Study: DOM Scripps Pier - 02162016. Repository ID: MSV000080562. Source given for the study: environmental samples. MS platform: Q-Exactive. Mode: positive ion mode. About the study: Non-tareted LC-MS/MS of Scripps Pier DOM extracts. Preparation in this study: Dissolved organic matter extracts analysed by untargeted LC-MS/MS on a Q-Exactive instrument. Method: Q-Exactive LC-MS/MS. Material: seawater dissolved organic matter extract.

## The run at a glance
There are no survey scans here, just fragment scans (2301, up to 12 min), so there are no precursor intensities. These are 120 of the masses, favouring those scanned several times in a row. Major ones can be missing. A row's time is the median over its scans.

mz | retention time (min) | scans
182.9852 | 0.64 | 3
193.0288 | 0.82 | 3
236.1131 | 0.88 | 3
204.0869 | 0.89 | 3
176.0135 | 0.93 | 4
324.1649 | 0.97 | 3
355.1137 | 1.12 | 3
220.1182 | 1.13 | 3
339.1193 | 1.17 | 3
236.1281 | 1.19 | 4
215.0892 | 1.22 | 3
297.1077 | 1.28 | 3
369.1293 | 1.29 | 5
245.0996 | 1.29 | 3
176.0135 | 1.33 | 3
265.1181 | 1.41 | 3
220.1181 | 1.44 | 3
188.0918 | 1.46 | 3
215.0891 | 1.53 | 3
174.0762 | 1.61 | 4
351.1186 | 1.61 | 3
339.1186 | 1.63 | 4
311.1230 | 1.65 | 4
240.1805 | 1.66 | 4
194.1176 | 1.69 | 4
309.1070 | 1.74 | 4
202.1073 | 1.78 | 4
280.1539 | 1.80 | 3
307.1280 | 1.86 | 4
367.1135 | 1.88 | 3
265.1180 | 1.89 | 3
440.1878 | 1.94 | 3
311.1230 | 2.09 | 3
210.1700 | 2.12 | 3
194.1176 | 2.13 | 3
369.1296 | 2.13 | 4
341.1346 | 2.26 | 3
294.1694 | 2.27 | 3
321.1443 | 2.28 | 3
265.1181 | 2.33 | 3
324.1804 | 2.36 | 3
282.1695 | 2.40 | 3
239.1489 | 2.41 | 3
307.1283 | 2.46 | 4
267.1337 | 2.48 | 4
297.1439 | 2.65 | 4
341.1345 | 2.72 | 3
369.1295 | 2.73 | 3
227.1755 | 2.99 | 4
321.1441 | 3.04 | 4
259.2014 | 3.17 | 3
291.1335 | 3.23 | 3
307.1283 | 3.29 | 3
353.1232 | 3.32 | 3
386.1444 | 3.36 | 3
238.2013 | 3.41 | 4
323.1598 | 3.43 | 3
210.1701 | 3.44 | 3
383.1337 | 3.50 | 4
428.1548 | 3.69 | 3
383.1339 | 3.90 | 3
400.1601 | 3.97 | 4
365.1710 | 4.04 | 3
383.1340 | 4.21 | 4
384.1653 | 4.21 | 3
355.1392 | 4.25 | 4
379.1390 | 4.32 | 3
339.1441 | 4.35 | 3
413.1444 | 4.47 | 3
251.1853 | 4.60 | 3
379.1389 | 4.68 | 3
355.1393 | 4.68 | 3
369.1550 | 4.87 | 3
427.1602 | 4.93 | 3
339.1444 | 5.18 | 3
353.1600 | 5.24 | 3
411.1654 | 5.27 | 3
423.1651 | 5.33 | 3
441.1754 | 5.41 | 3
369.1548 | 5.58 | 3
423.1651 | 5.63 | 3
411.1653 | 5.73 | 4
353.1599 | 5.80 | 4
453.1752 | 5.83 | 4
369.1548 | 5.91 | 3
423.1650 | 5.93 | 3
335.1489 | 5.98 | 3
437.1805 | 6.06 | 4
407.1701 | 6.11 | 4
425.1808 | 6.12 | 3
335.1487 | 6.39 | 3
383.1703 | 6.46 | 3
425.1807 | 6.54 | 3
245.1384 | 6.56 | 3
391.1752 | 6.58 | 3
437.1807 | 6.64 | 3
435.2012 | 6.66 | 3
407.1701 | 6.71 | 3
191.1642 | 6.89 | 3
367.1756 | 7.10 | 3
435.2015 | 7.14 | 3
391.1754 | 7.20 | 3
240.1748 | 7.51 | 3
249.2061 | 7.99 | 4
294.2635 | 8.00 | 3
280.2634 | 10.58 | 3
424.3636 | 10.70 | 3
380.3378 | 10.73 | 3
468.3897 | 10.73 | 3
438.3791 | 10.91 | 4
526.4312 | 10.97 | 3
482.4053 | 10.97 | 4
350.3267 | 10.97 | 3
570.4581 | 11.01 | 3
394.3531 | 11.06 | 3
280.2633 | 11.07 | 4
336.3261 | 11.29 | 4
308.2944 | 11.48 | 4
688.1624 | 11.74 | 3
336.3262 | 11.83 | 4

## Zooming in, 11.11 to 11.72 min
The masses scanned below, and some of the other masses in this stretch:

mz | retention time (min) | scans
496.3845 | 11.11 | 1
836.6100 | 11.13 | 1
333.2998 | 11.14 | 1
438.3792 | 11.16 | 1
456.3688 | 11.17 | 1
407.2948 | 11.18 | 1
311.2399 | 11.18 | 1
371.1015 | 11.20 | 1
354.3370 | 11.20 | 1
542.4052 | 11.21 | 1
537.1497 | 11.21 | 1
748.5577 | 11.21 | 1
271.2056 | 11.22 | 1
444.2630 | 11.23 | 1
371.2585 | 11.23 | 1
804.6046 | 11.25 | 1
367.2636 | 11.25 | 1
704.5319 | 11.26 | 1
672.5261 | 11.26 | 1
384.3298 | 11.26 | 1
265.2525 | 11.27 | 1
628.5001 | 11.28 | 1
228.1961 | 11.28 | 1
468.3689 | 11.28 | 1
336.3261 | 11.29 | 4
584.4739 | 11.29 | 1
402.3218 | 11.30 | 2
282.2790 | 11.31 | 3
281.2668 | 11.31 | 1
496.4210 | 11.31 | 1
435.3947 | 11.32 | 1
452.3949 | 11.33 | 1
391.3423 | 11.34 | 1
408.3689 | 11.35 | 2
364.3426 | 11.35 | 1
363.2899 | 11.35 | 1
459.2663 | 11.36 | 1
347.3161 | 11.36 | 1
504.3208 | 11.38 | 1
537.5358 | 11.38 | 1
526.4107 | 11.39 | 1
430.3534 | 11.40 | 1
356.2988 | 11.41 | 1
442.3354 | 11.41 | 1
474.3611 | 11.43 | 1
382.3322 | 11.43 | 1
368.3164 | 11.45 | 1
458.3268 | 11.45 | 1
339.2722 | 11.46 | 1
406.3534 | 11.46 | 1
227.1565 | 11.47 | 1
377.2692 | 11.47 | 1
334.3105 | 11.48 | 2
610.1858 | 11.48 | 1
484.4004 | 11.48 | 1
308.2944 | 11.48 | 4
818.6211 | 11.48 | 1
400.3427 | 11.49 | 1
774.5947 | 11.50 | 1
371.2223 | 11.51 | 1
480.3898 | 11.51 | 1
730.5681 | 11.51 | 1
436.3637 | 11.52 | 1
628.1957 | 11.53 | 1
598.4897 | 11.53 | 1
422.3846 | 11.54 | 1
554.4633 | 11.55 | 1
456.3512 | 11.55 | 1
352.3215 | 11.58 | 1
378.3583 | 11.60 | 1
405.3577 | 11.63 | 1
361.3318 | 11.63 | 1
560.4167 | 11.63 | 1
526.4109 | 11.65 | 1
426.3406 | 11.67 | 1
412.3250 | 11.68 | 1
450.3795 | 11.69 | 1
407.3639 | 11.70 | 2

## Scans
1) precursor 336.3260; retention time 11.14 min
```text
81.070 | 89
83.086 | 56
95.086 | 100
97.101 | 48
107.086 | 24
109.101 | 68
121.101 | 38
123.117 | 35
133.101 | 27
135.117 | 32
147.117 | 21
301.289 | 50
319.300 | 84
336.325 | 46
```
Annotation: Composition C22H42NO+; not identified further. Confidence 0.99.
Peak formulas, by exact mass:
336.325 precursor
319.300 C22H39O+ (loss of NH3)
301.289 C22H37+ (loss of H2O + NH3)
147.117 C11H15+
135.117 C10H15+
133.101 C10H13+
123.117 C9H15+
121.101 C9H13+
109.101 C8H13+
107.086 C8H11+
97.101 C7H13+
95.086 C7H11+
83.086 C6H11+
81.070 C6H9+

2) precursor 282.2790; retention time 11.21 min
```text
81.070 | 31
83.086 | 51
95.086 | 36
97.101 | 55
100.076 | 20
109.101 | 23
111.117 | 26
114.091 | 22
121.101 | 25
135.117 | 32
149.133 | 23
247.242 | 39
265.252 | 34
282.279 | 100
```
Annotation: Composition C18H36NO+; not identified further. Confidence 1.00. Likely class: Fatty Acyls.
Peak formulas, by exact mass:
282.279 precursor
265.252 C18H33O+ (loss of NH3)
247.242 C18H31+ (loss of H2O + NH3)
149.133 C11H17+
135.117 C10H15+
121.101 C9H13+
114.091 C6H12NO+
111.117 C8H15+
109.101 C8H13+
100.076 C5H10NO+
97.101 C7H13+
95.086 C7H11+
83.086 C6H11+
81.070 C6H9+

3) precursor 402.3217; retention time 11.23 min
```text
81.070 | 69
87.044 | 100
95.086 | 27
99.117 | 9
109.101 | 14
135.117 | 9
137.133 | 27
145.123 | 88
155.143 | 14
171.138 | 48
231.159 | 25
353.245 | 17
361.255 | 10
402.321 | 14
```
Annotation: Ion C22H44NO5+, likely [M+NH4]+ of C22H40O5; structure open. Confidence 0.99.
Peak formulas, by exact mass:
402.321 precursor
231.159 C12H23O4+
171.138 C10H19O2+
155.143 C10H19O+
145.123 C8H17O2+
137.133 C10H17+
135.117 C10H15+
109.101 C8H13+
99.117 C7H15+
95.086 C7H11+
87.044 C4H7O2+
81.070 C6H9+

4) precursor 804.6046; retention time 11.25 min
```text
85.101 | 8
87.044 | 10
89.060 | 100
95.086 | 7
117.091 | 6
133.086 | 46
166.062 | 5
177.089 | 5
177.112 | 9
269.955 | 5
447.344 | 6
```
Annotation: Ion C40H86NO14+, likely [M+NH4]+ of C40H82O14; structure open. Confidence 0.91.
Ranked candidates for C40H82O14 [M+NH4]+:
CCCCCCCCCCCCCCOCCOCCOCCOCCOCCOCCOCCOCCOCCOCCOCCOCCOCCO 0.49
other 0.51
Peak formulas, by exact mass:
177.112 C8H17O4+
133.086 C6H13O3+
117.091 C6H13O2+
95.086 C7H11+
89.060 C4H9O2+
87.044 C4H7O2+
85.101 C6H13+

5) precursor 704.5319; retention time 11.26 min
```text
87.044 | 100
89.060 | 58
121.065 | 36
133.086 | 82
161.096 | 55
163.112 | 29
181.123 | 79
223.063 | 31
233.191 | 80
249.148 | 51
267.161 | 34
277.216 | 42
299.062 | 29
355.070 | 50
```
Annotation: Low-mass fragments fit 163.112 C11H15O+, 133.086 C6H13O3+, 121.065 C8H9O+, 89.060 C4H9O2+, 87.044 C4H7O2+. Commonly read as 133.086 (polyethylene glycol unit), 89.060 (polyethylene glycol unit), though other structures fit. Formula: undetermined. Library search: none.

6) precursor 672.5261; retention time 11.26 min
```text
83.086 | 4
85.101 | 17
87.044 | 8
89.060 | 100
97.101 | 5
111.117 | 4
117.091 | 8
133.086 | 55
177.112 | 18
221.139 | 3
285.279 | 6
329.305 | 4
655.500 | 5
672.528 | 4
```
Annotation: Ion C34H74NO11+, likely [M+NH4]+ of C34H70O11; structure open. Confidence 0.98.
Ranked candidates for C34H70O11 [M+NH4]+:
CCCCCCCCCCCCCCOCCOCCOCCOCCOCCOCCOCCOCCOCCOCCO 0.50
other 0.50
Peak formulas, by exact mass:
672.528 precursor
655.500 C34H71O11+ (loss of NH3)
285.279 C18H37O2+
177.112 C8H17O4+
133.086 C6H13O3+
117.091 C6H13O2+
97.101 C7H13+
89.060 C4H9O2+
87.044 C4H7O2+
85.101 C6H13+

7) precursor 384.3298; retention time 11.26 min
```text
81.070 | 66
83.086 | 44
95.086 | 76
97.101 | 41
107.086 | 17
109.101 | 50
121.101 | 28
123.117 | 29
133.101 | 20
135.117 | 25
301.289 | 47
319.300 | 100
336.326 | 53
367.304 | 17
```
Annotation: Ion C23H46NOS+, likely [M+H]+ of C23H45NOS; structure open. Confidence 0.85.
Peak formulas, by exact mass:
367.304 C23H43OS+ (loss of NH3)
336.326 C22H42NO+ (loss of CH4S)
319.300 C22H39O+
301.289 C22H37+
135.117 C10H15+
133.101 C10H13+
123.117 C9H15+
121.101 C9H13+
109.101 C8H13+
107.086 C8H11+
97.101 C7H13+
95.086 C7H11+
83.086 C6H11+
81.070 C6H9+

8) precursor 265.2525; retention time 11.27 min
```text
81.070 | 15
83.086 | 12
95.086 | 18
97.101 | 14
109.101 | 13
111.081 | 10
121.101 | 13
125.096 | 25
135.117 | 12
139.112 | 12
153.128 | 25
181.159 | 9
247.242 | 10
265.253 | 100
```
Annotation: Composition C18H33O+; not identified further. Confidence 1.00.
Peak formulas, by exact mass:
265.253 precursor
247.242 C18H31+ (loss of H2O)
181.159 C12H21O+ (loss of C6H12)
153.128 C10H17O+
139.112 C9H15O+
135.117 C10H15+
125.096 C8H13O+
121.101 C9H13+
111.081 C7H11O+
109.101 C8H13+
97.101 C7H13+
95.086 C7H11+
83.086 C6H11+
81.070 C6H9+

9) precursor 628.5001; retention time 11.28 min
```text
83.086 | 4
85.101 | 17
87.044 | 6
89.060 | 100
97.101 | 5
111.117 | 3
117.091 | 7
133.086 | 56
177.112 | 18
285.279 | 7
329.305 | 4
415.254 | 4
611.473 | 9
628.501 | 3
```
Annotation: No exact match. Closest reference: Polidocanol, CCCCCCCCCCCCOCCOCCOCCOCCOCCOCCOCCOCCOCCO ([M+NH4]+ 600.4681), shifted by +28.0313 (+C2H4). So [M+NH4]+ of C32H66O10. Probably C2H4 more (chain two carbons longer, or two methyls); the site is not known.
Peak formulas, by exact mass:
628.501 precursor
611.473 C32H67O10+ (loss of NH3)
415.254 C18H39O10+
329.305 C20H41O3+
285.279 C18H37O2+
177.112 C8H17O4+
133.086 C6H13O3+
117.091 C6H13O2+
111.117 C8H15+
97.101 C7H13+
89.060 C4H9O2+
87.044 C4H7O2+
85.101 C6H13+
83.086 C6H11+

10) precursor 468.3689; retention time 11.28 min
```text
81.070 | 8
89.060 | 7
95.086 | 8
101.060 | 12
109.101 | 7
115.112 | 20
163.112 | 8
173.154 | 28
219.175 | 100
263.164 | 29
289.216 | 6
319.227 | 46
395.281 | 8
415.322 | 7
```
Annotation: Ion C27H50NO5+, likely [M+NH4]+ of C27H46O5; structure open. Confidence 0.93.
Peak formulas, by exact mass:
415.322 C27H43O3+ (loss of 2 H2O + NH3)
219.175 C15H23O+
173.154 C10H21O2+
163.112 C11H15O+
115.112 C7H15O+
109.101 C8H13+
101.060 C5H9O2+
95.086 C7H11+
81.070 C6H9+

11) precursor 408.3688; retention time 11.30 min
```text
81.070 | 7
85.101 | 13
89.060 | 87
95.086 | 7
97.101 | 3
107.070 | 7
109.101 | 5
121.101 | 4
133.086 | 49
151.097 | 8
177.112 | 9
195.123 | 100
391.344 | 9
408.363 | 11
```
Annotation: [M+NH4]+ of C22H46O5; a weak lead is 2-[2-[2-(2-tetradecoxyethoxy)ethoxy]ethoxy]ethanol, CCCCCCCCCCCCCCOCCOCCOCCOCCO or something close to it. Confidence 0.61.
Peak formulas, by exact mass:
391.344 C22H47O5+ (loss of NH3)
195.123 C8H19O5+
151.097 C6H15O4+
109.101 C8H13+
107.070 C4H11O3+
95.086 C7H11+
85.101 C6H13+
81.070 C6H9+

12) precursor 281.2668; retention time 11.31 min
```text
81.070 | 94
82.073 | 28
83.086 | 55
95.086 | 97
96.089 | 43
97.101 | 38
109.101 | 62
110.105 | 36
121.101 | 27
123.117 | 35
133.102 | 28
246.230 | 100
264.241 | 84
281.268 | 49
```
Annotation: Tentative composition C18H34NO+. The selected precursor is its M+1 isotope peak. Confidence 0.88.

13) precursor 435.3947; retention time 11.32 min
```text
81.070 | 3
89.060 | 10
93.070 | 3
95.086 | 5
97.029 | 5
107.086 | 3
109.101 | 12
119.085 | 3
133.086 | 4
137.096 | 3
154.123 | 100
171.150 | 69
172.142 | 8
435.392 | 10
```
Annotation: Composition C27H51N2O2+; not identified further. Confidence 1.00.
Peak formulas, by exact mass:
435.392 precursor
171.150 C9H19N2O+
154.123 C9H16NO+
109.101 C8H13+
97.029 C5H5O2+
95.086 C7H11+

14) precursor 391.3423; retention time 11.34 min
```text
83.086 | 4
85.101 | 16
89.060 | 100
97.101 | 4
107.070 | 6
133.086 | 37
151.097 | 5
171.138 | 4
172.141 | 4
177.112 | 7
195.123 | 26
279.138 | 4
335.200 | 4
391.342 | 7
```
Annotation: Comes out with scan 11, and the two masses fit one molecule, C22H46O5, as [M+NH4]+ there and [M+H]+ here. The ion is then C22H47O5+.
Peak formulas, by exact mass:
391.342 precursor
195.123 C8H19O5+
151.097 C6H15O4+
107.070 C4H11O3+
85.101 C6H13+

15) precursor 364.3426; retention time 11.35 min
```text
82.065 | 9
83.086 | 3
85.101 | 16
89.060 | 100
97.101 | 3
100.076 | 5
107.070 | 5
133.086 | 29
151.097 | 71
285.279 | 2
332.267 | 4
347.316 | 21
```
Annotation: [M+NH4]+ of C20H42O4; a weak lead is 2-[2-(2-tetradecoxyethoxy)ethoxy]ethanol, CCCCCCCCCCCCCCOCCOCCOCCO or something close to it. Confidence 0.61.
Peak formulas, by exact mass:
347.316 C20H43O4+ (loss of NH3)
151.097 C6H15O4+
107.070 C4H11O3+
85.101 C6H13+

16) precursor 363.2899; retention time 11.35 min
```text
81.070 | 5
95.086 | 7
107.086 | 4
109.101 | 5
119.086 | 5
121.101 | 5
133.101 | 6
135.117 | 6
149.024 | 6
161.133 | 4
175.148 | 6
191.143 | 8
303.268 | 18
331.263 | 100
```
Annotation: Composition C23H39O3+; not identified further. Confidence 1.00.
Peak formulas, by exact mass:
331.263 C22H35O2+ (loss of CH4O)
303.268 C21H35O+ (loss of C2H4O2)
191.143 C13H19O+
175.148 C13H19+
135.117 C10H15+
133.101 C10H13+
121.101 C9H13+
119.086 C9H11+
109.101 C8H13+
107.086 C8H11+
95.086 C7H11+
81.070 C6H9+

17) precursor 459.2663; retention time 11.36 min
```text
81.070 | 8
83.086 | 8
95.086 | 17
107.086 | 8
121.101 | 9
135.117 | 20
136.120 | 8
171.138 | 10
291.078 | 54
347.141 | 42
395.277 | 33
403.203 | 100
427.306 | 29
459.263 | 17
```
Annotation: Precursor loses C4H8 to 403.203. Low-mass fragments fit 171.138 C10H19O2+, 135.117 C10H15+, 121.101 C9H13+, 107.086 C8H11+, 95.086 C7H11+, 83.086 C6H11+, 81.070 C6H9+. Tentative formulas, best first: C27H40O4P+ 0.48. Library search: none.

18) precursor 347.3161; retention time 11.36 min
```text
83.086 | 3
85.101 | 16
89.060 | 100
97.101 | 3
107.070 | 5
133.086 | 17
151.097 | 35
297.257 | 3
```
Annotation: Elutes with scan 15, and the two masses fit one molecule, C20H42O4, as [M+NH4]+ there and [M+H]+ here. So this ion is probably C20H43O4+.
Peak formulas, by exact mass:
151.097 C6H15O4+
107.070 C4H11O3+
85.101 C6H13+

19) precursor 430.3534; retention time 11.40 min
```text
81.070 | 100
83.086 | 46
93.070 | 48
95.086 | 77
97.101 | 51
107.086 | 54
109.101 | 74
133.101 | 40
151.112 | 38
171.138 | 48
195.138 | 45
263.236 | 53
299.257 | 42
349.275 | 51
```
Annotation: Composition C24H48NO5+; not identified further. This scan alone may not settle the call. Confidence 0.90.
Peak formulas, by exact mass:
349.275 C22H37O3+
195.138 C12H19O2+
171.138 C10H19O2+
151.112 C10H15O+
133.101 C10H13+
109.101 C8H13+
107.086 C8H11+
97.101 C7H13+
95.086 C7H11+
93.070 C7H9+
83.086 C6H11+
81.070 C6H9+

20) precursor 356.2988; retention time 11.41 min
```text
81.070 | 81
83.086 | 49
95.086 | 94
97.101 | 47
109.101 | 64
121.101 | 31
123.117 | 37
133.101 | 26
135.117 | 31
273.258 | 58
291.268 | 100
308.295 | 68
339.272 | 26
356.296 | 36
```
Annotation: Formula C21H41NOS ([M+H]+), rings plus double bonds: 2. No structure assigned.
Peak formulas, by exact mass:
356.296 precursor
339.272 C21H39OS+ (loss of NH3)
308.295 C20H38NO+ (loss of CH4S)
291.268 C20H35O+
273.258 C20H33+
135.117 C10H15+
133.101 C10H13+
123.117 C9H15+
121.101 C9H13+
109.101 C8H13+
97.101 C7H13+
95.086 C7H11+
83.086 C6H11+
81.070 C6H9+

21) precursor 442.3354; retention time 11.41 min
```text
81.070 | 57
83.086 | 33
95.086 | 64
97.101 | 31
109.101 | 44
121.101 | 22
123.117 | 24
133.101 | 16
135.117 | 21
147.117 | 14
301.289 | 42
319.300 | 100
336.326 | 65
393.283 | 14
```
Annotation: Level 4: C25H47NO3S | [M+H]+.
Peak formulas, by exact mass:
393.283 C24H41O2S+
336.326 C22H42NO+
319.300 C22H39O+
301.289 C22H37+
147.117 C11H15+
135.117 C10H15+
133.101 C10H13+
123.117 C9H15+
121.101 C9H13+
109.101 C8H13+
97.101 C7H13+
95.086 C7H11+
83.086 C6H11+
81.070 C6H9+

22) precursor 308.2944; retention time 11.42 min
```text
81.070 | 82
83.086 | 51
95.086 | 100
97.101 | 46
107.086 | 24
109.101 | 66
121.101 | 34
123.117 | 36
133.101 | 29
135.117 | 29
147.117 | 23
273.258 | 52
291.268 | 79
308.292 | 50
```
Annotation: A weak lead: FA 20:2 amide, C20H37NO, [M+H]+. Confidence 0.50.
Peak formulas, by exact mass:
308.292 precursor
291.268 C20H35O+ (loss of NH3)
273.258 C20H33+ (loss of H2O + NH3)
147.117 C11H15+
135.117 C10H15+
133.101 C10H13+
123.117 C9H15+
121.101 C9H13+
109.101 C8H13+
107.086 C8H11+
97.101 C7H13+
95.086 C7H11+
83.086 C6H11+
81.070 C6H9+

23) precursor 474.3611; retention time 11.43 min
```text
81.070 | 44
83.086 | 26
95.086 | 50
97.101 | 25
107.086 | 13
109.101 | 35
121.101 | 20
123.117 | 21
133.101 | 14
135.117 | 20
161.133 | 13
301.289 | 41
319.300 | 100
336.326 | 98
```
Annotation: Tentative formulas, best first: C26H52NO4S+ 0.77. Top candidate: [M+H]+ of C26H51NO4S. If C26H52NO4S+: peaks explained: 336.326 C22H42NO+, 319.300 C22H39O+, 161.133 C12H17+, 135.117 C10H15+, 133.101 C10H13+, 123.117 C9H15+, 121.101 C9H13+, 109.101 C8H13+, 107.086 C8H11+, 97.101 C7H13+, 95.086 C7H11+, 83.086 C6H11+, 81.070 C6H9+. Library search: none.

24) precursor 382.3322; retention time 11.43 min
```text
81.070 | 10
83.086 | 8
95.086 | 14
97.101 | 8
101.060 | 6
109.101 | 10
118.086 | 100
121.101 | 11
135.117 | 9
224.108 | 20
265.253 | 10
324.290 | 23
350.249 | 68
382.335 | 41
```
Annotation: Ion C23H44NO3+, likely [M+H]+ of C23H43NO3; structure open. Confidence 0.83.
Peak formulas, by exact mass:
382.335 precursor
324.290 C20H38NO2+ (loss of C3H6O)
265.253 C18H33O+
135.117 C10H15+
121.101 C9H13+
118.086 C5H12NO2+
109.101 C8H13+
101.060 C5H9O2+
97.101 C7H13+
95.086 C7H11+
83.086 C6H11+
81.070 C6H9+

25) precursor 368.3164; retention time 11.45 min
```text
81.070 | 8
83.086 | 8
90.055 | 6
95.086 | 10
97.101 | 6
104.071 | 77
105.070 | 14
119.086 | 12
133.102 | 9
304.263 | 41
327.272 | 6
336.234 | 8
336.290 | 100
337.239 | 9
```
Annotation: Composition C22H42NO3+; not identified further. Confidence 1.00.
Peak formulas, by exact mass:
336.290 C21H38NO2+ (loss of CH4O)
304.263 C20H34NO+
133.102 C10H13+
119.086 C9H11+
105.070 C8H9+
104.071 C4H10NO2+
97.101 C7H13+
95.086 C7H11+
90.055 C3H8NO2+
83.086 C6H11+
81.070 C6H9+

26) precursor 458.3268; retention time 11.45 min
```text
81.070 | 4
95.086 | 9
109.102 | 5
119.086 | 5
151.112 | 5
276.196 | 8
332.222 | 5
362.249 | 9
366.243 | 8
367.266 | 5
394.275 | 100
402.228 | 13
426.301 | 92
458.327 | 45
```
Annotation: Ion C28H44NO4+, likely [M+H]+ of C28H43NO4; structure open. Confidence 0.71.
Peak formulas, by exact mass:
458.327 precursor
426.301 C27H40NO3+ (loss of CH4O)
394.275 C26H36NO2+
362.249 C25H32NO+
332.222 C20H30NO3+
276.196 C17H26NO2+
151.112 C10H15O+
119.086 C9H11+
109.102 C8H13+
95.086 C7H11+
81.070 C6H9+

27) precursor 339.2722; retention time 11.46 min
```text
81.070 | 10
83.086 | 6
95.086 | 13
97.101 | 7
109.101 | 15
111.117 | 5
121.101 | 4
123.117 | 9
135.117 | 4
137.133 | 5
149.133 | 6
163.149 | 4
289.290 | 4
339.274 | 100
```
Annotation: Elutes with scan 20, and the two masses fit one molecule, C21H41NOS, as [M+H]+ there and [M+H-NH3]+ here. From this scan alone: Tentative formulas, best first: C21H39OS+ 0.79. If C21H39OS+: fragment formulas: 289.290 C21H37+, 163.149 C12H19+, 149.133 C11H17+, 137.133 C10H17+, 135.117 C10H15+, 123.117 C9H15+, 121.101 C9H13+, 111.117 C8H15+, 109.101 C8H13+, 97.101 C7H13+, 95.086 C7H11+, 83.086 C6H11+, 81.070 C6H9+. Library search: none.

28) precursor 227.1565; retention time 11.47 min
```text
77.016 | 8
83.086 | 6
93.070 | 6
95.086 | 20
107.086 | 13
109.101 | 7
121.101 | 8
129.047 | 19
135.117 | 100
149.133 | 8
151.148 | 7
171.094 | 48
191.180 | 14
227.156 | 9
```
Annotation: Tentative composition C14H24Cl+. Confidence 0.66.
Peak formulas, by exact mass:
227.156 precursor
191.180 C14H23+ (loss of HCl)
171.094 C10H16Cl+ (loss of C4H8)
151.148 C11H19+ (loss of C3H5Cl)
149.133 C11H17+ (loss of C3H7Cl)
135.117 C10H15+ (loss of C4H9Cl)
129.047 C7H10Cl+ (loss of C7H14)
121.101 C9H13+
109.101 C8H13+
107.086 C8H11+
95.086 C7H11+
93.070 C7H9+
83.086 C6H11+
77.016 C3H6Cl+

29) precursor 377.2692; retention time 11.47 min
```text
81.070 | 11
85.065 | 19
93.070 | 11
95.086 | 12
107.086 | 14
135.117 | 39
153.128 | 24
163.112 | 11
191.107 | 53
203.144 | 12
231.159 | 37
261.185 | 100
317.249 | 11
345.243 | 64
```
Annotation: Composition C23H37O4+; not identified further. Confidence 0.99.
Peak formulas, by exact mass:
345.243 C22H33O3+ (loss of CH4O)
317.249 C21H33O2+ (loss of C2H4O2)
261.185 C17H25O2+
231.159 C12H23O4+
203.144 C14H19O+
191.107 C12H15O2+
163.112 C11H15O+
153.128 C10H17O+
135.117 C10H15+
107.086 C8H11+
95.086 C7H11+
93.070 C7H9+
85.065 C5H9O+
81.070 C6H9+

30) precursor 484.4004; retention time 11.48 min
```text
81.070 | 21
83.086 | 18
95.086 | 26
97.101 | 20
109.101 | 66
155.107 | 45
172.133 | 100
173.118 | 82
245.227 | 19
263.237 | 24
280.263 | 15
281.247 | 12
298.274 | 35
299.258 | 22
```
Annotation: Tentative composition C28H54NO5+. Confidence 0.90.
Peak formulas, by exact mass:
299.258 C18H35O3+
298.274 C18H36NO2+
281.247 C18H33O2+
280.263 C18H34NO+
263.237 C18H31O+
245.227 C18H29+
173.118 C9H17O3+
172.133 C9H18NO2+
155.107 C9H15O2+
109.101 C8H13+
97.101 C7H13+
95.086 C7H11+
83.086 C6H11+
81.070 C6H9+

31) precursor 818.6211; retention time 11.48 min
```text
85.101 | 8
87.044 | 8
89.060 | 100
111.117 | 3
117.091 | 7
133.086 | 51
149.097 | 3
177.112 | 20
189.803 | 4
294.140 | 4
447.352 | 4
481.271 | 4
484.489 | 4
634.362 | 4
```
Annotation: Ion C41H88NO14+, likely [M+NH4]+ of C41H84O14; structure open. Confidence 0.82.
Ranked candidates for C41H84O14 [M+NH4]+:
CCCCCCCCCCCCCCCOCCOCCOCCOCCOCCOCCOCCOCCOCCOCCOCCOCCOCCO 0.50
other 0.50
Peak formulas, by exact mass:
177.112 C8H17O4+
133.086 C6H13O3+
117.091 C6H13O2+
89.060 C4H9O2+
87.044 C4H7O2+
85.101 C6H13+

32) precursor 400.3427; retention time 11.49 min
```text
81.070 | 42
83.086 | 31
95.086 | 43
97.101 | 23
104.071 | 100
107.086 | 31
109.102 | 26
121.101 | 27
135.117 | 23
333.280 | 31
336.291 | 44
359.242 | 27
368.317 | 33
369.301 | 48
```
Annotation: Composition C23H46NO4+; not identified further. Confidence 0.93.
Peak formulas, by exact mass:
369.301 C22H41O4+ (loss of CH5N)
368.317 C22H42NO3+ (loss of CH4O)
336.291 C21H38NO2+
333.280 C22H37O2+
135.117 C10H15+
121.101 C9H13+
109.102 C8H13+
107.086 C8H11+
97.101 C7H13+
95.086 C7H11+
83.086 C6H11+
81.070 C6H9+

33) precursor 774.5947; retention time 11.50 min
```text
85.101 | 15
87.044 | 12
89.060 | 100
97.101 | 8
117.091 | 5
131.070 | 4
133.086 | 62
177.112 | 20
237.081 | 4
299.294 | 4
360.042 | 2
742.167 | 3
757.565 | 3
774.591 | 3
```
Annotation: Ion C39H84NO13+, likely [M+NH4]+ of C39H80O13; structure open. Confidence 0.98.
Ranked candidates for C39H80O13 [M+NH4]+:
CCCCCCCCCCCCCCCOCCOCCOCCOCCOCCOCCOCCOCCOCCOCCOCCOCCO 0.49
other 0.51
Peak formulas, by exact mass:
774.591 precursor
177.112 C8H17O4+
133.086 C6H13O3+
117.091 C6H13O2+
97.101 C7H13+
89.060 C4H9O2+
87.044 C4H7O2+
85.101 C6H13+

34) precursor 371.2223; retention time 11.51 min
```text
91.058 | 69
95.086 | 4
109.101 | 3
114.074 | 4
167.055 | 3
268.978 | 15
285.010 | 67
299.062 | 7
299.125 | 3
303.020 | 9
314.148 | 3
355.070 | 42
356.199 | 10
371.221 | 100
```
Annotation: Likely siloxane background ion. Confidence 0.95.

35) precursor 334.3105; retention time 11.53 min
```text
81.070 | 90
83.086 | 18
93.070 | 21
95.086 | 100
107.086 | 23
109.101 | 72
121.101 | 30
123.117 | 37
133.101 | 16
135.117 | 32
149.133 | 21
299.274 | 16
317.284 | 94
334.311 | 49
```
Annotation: Composition C22H40NO+; not identified further. Confidence 1.00.
Peak formulas, by exact mass:
334.311 precursor
317.284 C22H37O+ (loss of NH3)
299.274 C22H35+ (loss of H2O + NH3)
149.133 C11H17+
135.117 C10H15+
133.101 C10H13+
123.117 C9H15+
121.101 C9H13+
109.101 C8H13+
107.086 C8H11+
95.086 C7H11+
93.070 C7H9+
83.086 C6H11+
81.070 C6H9+

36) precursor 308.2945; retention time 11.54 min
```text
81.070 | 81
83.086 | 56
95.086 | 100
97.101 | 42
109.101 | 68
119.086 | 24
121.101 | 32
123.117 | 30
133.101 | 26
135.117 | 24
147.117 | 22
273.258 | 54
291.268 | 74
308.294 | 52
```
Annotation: A weak lead: FA 20:2 amide, C20H37NO, [M+H]+. Confidence 0.50.
Peak formulas, by exact mass:
308.294 precursor
291.268 C20H35O+ (loss of NH3)
273.258 C20H33+ (loss of H2O + NH3)
147.117 C11H15+
135.117 C10H15+
133.101 C10H13+
123.117 C9H15+
121.101 C9H13+
119.086 C9H11+
109.101 C8H13+
97.101 C7H13+
95.086 C7H11+
83.086 C6H11+
81.070 C6H9+

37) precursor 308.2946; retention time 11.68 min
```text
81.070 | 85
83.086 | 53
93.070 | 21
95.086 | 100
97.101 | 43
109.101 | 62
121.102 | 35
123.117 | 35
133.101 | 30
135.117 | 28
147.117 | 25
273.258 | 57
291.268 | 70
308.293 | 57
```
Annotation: A weak lead: FA 20:2 amide, C20H37NO, [M+H]+. Confidence 0.50.
Peak formulas, by exact mass:
308.293 precursor
291.268 C20H35O+ (loss of NH3)
273.258 C20H33+ (loss of H2O + NH3)
147.117 C11H15+
135.117 C10H15+
133.101 C10H13+
123.117 C9H15+
121.102 C9H13+
109.101 C8H13+
97.101 C7H13+
95.086 C7H11+
93.070 C7H9+
83.086 C6H11+
81.070 C6H9+

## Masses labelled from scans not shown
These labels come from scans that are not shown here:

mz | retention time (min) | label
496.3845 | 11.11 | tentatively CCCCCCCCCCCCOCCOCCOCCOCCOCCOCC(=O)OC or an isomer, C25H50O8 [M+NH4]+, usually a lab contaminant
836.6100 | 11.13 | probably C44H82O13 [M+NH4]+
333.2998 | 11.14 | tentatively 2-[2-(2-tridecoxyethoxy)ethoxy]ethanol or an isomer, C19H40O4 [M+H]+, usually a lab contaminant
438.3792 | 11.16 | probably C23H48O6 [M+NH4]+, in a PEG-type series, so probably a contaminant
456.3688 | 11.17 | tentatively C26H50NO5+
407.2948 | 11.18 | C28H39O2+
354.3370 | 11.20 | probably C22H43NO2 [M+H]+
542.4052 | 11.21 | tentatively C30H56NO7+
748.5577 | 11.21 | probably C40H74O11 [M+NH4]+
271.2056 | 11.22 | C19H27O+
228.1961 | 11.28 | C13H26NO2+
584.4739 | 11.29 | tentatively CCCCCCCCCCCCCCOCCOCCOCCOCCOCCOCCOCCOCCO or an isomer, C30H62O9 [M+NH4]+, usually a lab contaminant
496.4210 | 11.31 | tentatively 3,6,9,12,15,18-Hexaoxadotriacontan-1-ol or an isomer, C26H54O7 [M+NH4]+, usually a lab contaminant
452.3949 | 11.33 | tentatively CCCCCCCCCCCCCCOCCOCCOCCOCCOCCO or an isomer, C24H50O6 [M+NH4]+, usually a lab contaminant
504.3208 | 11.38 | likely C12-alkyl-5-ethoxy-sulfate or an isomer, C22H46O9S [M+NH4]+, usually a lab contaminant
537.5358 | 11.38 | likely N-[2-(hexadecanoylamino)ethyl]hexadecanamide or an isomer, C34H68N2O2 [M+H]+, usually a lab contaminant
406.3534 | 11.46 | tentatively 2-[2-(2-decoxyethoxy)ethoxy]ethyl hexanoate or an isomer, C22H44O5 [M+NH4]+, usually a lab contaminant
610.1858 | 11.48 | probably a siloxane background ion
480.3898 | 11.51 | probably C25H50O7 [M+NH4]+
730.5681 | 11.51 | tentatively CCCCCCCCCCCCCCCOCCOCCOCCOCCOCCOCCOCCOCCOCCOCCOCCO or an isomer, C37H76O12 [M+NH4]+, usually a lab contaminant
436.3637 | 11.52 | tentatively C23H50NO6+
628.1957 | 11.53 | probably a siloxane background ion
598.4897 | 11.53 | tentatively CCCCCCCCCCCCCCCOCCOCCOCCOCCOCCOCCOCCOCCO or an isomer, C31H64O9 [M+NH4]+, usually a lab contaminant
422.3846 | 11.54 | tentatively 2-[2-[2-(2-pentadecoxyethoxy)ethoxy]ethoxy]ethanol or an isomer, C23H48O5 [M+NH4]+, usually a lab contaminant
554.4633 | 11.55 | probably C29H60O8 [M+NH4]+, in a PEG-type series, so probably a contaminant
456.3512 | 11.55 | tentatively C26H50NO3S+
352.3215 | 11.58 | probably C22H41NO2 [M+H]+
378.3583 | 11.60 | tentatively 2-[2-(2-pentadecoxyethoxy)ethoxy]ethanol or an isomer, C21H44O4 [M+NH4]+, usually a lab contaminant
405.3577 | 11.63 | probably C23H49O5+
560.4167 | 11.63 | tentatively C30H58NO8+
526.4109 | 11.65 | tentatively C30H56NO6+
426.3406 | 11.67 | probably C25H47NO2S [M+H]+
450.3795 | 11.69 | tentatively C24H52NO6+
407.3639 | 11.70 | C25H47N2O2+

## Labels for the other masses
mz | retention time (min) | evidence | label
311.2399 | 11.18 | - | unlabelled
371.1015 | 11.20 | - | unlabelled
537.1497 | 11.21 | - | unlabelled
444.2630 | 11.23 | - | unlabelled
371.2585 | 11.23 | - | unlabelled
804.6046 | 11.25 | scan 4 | probably C40H82O14 [M+NH4]+
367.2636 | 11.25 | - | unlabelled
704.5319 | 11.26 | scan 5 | unlabelled
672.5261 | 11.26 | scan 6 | probably C34H70O11 [M+NH4]+, in a PEG-type series, so probably a contaminant
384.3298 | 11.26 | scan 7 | probably C23H45NOS [M+H]+
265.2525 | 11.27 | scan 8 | C18H33O+
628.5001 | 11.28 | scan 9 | probably C32H66O10 [M+NH4]+, in a PEG-type series, so probably a contaminant
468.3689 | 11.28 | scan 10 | probably C27H46O5 [M+NH4]+
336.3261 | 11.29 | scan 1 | C22H42NO+
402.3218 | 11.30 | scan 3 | probably C22H40O5 [M+NH4]+
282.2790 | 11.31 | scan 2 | C18H36NO+
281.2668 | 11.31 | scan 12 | perhaps an isotope peak of C18H34NO+
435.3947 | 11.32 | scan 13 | C27H51N2O2+
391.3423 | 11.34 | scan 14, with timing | probably [M+H]+ of the molecule that gives 408.3689 (C22H46O5), usually a lab contaminant
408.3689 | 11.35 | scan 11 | tentatively 2-[2-[2-(2-tetradecoxyethoxy)ethoxy]ethoxy]ethanol or an isomer, C22H46O5 [M+NH4]+, usually a lab contaminant
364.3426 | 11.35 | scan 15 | tentatively 2-[2-(2-tetradecoxyethoxy)ethoxy]ethanol or an isomer, C20H42O4 [M+NH4]+, usually a lab contaminant
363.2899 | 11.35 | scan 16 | C23H39O3+
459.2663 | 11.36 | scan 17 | unlabelled
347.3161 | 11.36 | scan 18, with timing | probably [M+H]+ of the molecule that gives 364.3426 (tentatively 2-[2-(2-tetradecoxyethoxy)ethoxy]ethanol or an isomer), usually a lab contaminant
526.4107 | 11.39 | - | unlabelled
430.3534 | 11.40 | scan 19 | probably C24H48NO5+
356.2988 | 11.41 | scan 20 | probably C21H41NOS [M+H]+
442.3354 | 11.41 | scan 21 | probably C25H47NO3S [M+H]+
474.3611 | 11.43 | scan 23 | unlabelled
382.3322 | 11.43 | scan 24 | probably C23H43NO3 [M+H]+
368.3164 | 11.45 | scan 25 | C22H42NO3+
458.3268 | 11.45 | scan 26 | probably C28H43NO4 [M+H]+
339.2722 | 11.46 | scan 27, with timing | probably [M+H-NH3]+ of the molecule that gives 356.2988 (C21H41NOS)
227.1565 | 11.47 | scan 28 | tentatively C14H24Cl+
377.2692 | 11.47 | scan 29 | C23H37O4+
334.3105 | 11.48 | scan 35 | C22H40NO+
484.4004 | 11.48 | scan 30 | tentatively C28H54NO5+
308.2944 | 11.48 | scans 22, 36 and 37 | tentatively FA 20:2 amide, C20H37NO [M+H]+
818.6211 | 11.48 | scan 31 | probably C41H84O14 [M+NH4]+, in a PEG-type series, so probably a contaminant
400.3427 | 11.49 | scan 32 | C23H46NO4+
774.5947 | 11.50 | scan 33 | probably C39H80O13 [M+NH4]+, in a PEG-type series, so probably a contaminant
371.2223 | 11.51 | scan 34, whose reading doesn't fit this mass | unlabelled
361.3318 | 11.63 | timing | probably [M+H]+ of the molecule that gives 378.3583 (tentatively 2-[2-(2-pentadecoxyethoxy)ethoxy]ethanol or an isomer), usually a lab contaminant
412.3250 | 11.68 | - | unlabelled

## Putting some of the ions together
- At 11.35 min, 2 masses probably come from one molecule, tentatively 2-[2-[2-(2-tetradecoxyethoxy)ethoxy]ethoxy]ethanol or an isomer (C22H46O5), usually a lab contaminant: 408.3689 [M+NH4]+ and 391.3423 [M+H]+.
- At 11.35 min, 2 masses probably come from one molecule, tentatively 2-[2-(2-tetradecoxyethoxy)ethoxy]ethanol or an isomer (C20H42O4), usually a lab contaminant: 364.3426 [M+NH4]+ and 347.3161 [M+H]+.
- At 11.41 min, 2 masses probably come from one molecule, C21H41NOS: 356.2988 [M+H]+ and 339.2722 [M+H-NH3]+.
- At 11.60 min, 2 masses probably come from one molecule, tentatively 2-[2-(2-pentadecoxyethoxy)ethoxy]ethanol or an isomer (C21H44O4), usually a lab contaminant: 378.3583 [M+NH4]+ and 361.3318 [M+H]+.